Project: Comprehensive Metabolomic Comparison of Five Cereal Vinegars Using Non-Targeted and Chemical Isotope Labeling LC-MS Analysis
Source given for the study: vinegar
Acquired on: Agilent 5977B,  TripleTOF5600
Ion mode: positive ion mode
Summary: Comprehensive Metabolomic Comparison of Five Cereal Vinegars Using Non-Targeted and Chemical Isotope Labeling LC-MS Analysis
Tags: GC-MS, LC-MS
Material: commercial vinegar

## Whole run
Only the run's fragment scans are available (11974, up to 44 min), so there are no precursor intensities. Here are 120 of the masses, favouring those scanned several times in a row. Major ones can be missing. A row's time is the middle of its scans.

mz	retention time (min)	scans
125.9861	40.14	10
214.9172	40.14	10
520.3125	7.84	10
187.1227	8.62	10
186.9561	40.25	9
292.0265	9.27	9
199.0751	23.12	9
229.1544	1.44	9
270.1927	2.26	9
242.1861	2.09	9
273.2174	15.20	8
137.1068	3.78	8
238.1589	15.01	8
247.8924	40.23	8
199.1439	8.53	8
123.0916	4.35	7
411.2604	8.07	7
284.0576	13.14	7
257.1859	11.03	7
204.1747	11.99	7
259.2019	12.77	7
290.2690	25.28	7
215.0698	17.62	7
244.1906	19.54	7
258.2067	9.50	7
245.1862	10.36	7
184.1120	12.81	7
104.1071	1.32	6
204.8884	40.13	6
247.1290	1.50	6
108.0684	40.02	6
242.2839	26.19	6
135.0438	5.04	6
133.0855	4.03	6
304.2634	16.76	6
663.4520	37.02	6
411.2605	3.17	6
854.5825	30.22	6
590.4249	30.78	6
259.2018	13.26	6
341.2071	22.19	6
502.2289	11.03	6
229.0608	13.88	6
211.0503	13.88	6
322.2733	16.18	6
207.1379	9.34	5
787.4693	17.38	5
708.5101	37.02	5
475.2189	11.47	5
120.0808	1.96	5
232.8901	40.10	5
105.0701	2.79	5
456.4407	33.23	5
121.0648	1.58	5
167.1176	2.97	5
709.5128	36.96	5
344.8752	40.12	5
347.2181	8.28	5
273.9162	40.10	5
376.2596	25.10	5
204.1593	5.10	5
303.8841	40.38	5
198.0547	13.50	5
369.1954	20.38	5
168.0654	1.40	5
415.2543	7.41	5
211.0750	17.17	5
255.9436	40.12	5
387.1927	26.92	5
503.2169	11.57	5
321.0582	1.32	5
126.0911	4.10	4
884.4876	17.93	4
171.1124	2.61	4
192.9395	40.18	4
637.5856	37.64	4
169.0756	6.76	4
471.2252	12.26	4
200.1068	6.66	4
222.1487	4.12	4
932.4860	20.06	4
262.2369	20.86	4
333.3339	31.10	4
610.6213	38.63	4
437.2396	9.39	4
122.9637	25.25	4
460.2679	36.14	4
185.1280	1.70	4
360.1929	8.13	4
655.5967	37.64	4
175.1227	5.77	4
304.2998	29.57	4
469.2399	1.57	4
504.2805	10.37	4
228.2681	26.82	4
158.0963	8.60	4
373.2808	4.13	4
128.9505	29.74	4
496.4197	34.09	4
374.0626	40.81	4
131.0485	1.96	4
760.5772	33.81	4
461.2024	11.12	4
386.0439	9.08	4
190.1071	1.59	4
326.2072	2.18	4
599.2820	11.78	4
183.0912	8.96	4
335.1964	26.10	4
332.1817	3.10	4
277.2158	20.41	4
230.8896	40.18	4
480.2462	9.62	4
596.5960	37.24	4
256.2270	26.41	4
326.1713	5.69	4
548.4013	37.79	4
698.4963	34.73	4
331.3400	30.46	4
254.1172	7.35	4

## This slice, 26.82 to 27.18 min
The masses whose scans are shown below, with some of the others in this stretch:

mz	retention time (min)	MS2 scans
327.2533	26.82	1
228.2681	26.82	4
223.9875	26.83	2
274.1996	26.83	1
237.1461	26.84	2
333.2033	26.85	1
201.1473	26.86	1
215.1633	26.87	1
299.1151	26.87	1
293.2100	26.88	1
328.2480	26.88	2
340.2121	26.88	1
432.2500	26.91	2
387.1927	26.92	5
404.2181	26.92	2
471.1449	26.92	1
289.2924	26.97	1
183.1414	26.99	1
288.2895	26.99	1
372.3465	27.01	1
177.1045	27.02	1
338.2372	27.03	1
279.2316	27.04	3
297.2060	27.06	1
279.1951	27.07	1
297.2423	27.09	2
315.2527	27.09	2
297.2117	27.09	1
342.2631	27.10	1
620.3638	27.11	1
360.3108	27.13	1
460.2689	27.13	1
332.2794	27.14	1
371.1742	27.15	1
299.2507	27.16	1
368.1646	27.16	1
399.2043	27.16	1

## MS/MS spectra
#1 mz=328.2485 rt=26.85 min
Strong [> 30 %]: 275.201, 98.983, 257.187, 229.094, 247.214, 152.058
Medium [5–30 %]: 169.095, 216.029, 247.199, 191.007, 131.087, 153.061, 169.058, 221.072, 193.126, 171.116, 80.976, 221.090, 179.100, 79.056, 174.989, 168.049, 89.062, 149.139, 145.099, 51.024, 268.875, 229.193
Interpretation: Ion formula probably C18H34NO4+. Much of the strong signal is not assigned to this ion.

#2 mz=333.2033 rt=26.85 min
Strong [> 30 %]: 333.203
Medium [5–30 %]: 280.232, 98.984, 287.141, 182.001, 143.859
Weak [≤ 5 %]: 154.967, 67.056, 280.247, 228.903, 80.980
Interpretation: Ion formula probably C18H30NaO4+. Another ion of the same compound would help confirm this.

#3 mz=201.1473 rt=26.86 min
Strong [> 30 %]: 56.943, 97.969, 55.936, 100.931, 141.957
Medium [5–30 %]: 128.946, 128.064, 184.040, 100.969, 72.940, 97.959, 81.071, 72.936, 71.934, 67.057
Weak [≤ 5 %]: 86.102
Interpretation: Likely inorganic or metal-containing ion. Estimated probability 0.80.

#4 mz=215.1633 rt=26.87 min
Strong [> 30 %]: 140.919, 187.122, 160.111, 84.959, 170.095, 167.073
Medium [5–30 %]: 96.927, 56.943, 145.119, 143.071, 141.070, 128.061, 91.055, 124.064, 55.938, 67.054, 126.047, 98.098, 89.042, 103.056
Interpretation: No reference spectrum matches. No formula scored well. By mass alone: 67.054 C5H7+.

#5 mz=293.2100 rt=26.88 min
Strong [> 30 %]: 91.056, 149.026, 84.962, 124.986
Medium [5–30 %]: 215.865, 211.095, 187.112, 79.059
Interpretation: Ion formula probably C18H29O3+. May be an in-source fragment.

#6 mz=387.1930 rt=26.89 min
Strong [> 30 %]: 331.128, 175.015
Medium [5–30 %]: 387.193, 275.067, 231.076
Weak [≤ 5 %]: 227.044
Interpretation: Ion formula probably C21H27N2O5+. Estimated probability 0.75.
Peaks:
- 227.044: C12H7N2O3+ loss of C9H20O2
- 231.076: C12H11N2O3+ loss of C9H16O2
- 275.067: C13H11N2O5+ loss of C8H16
- 331.128: C17H19N2O5+ loss of C4H8
- 387.193: C21H27N2O5+ precursor

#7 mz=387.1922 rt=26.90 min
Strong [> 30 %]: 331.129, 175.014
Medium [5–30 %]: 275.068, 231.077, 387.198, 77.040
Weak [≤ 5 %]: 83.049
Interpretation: Ion formula probably C21H27N2O5+. Estimated probability 0.75.
Peaks:
- 83.049: C5H7O+
- 231.077: C12H11N2O3+ loss of C9H16O2
- 275.068: C13H11N2O5+ loss of C8H16
- 331.129: C17H19N2O5+ loss of C4H8

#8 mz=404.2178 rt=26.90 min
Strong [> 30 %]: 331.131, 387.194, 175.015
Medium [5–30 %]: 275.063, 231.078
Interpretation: Likely metal adduct ion. Estimated probability 0.57.

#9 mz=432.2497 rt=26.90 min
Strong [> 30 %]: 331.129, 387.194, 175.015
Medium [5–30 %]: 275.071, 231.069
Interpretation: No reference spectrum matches. Ranked ion formulas (unconfirmed): C21H39NO6P+ 0.24. Mass differences fit C2H7N to 387.194.

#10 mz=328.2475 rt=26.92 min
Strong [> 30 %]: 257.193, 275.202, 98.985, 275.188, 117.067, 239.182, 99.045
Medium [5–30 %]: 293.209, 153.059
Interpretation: Ion formula probably C18H34NO4+. A better scan would help confirm this.

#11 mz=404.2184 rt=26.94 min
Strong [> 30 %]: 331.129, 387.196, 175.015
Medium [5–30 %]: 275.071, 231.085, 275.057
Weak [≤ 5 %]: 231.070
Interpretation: Likely metal adduct ion. Estimated probability 0.57.

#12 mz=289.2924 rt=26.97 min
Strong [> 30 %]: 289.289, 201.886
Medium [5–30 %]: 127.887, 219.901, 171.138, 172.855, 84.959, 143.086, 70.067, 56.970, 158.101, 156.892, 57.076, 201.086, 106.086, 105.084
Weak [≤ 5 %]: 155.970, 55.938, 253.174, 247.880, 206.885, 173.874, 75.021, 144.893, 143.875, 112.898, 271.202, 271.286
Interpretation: Ion formula probably C17H38NO2+. What was isolated is the M+1 isotope of that ion.

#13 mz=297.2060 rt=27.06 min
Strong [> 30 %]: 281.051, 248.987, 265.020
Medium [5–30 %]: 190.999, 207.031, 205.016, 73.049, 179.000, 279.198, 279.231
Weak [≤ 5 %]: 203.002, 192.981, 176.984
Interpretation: Likely siloxane background ion. Estimated probability 0.95.

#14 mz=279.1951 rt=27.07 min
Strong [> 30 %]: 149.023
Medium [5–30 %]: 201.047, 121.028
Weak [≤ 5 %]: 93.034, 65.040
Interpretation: Ion C17H27O3+, likely [M+H]+ of C17H26O3; structure open.

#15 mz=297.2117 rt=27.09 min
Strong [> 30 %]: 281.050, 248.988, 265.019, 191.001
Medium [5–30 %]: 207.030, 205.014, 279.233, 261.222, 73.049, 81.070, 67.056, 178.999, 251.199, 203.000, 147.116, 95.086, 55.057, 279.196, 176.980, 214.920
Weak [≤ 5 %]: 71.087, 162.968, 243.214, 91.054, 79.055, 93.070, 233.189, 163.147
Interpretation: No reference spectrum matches. No formula scored well. By mass alone: 95.086 C7H11+, 81.070 C6H9+.

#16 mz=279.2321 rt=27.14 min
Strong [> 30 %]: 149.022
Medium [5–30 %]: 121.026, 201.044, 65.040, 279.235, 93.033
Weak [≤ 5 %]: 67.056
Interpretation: Ion formula probably C18H31O2+. Another ion of the same compound would help confirm this. Much of the strong signal is not assigned to this ion.

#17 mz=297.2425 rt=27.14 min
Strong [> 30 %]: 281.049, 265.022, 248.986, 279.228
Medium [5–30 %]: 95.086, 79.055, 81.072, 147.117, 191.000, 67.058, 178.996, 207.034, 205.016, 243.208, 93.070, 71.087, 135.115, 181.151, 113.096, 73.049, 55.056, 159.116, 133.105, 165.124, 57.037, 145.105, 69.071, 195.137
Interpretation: Ion formula probably C18H33O3+. Much of the strong signal is not assigned to this ion.

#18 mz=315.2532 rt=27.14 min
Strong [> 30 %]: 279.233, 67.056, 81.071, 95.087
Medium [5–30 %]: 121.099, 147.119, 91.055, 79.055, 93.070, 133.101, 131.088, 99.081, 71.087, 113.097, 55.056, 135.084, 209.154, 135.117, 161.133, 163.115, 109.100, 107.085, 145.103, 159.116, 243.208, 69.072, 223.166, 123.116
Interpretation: Ion C18H35O4+, likely [M+H]+ of C18H34O4; structure open. Estimated probability 0.91.
Peaks:
- 79.055: C6H7+
- 81.071: C6H9+
- 91.055: C7H7+
- 93.070: C7H9+
- 95.087: C7H11+
- 99.081: C6H11O+
- 107.085: C8H11+
- 113.097: C7H13O+
- 133.101: C10H13+
- 135.117: C10H15+
- 161.133: C12H17+
- 279.233: C18H31O2+ loss of 2 H2O

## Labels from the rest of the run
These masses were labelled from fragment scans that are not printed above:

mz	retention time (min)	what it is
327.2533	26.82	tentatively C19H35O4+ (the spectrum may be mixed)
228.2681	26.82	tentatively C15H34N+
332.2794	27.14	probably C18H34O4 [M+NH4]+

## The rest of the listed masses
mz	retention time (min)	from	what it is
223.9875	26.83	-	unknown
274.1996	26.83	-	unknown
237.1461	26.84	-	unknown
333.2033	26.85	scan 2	tentatively C18H30NaO4+
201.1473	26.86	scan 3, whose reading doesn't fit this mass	unknown
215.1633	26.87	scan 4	unknown
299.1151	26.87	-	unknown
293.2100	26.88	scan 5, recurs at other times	tentatively C18H29O3+ (perhaps background, or a peak's tail)
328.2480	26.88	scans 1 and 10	tentatively C18H34NO4+ (the spectrum may be mixed)
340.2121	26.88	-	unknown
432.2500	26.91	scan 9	unknown
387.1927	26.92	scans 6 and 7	tentatively C21H27N2O5+
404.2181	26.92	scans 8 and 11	probably a metal adduct ion
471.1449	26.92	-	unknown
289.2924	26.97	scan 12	perhaps an isotope peak of C17H38NO2+
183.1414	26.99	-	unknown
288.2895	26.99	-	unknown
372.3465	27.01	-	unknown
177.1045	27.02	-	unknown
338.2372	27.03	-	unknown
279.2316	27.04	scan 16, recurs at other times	tentatively C18H31O2+ (the spectrum may be mixed) (perhaps background, or a peak's tail)
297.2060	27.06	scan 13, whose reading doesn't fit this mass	unknown
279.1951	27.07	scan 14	probably C17H26O3 [M+H]+
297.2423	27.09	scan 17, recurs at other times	tentatively C18H33O3+ (the spectrum may be mixed) (perhaps background, or a peak's tail)
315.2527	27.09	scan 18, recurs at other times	probably C18H34O4 [M+H]+ (perhaps background, or a peak's tail)
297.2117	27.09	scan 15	unknown
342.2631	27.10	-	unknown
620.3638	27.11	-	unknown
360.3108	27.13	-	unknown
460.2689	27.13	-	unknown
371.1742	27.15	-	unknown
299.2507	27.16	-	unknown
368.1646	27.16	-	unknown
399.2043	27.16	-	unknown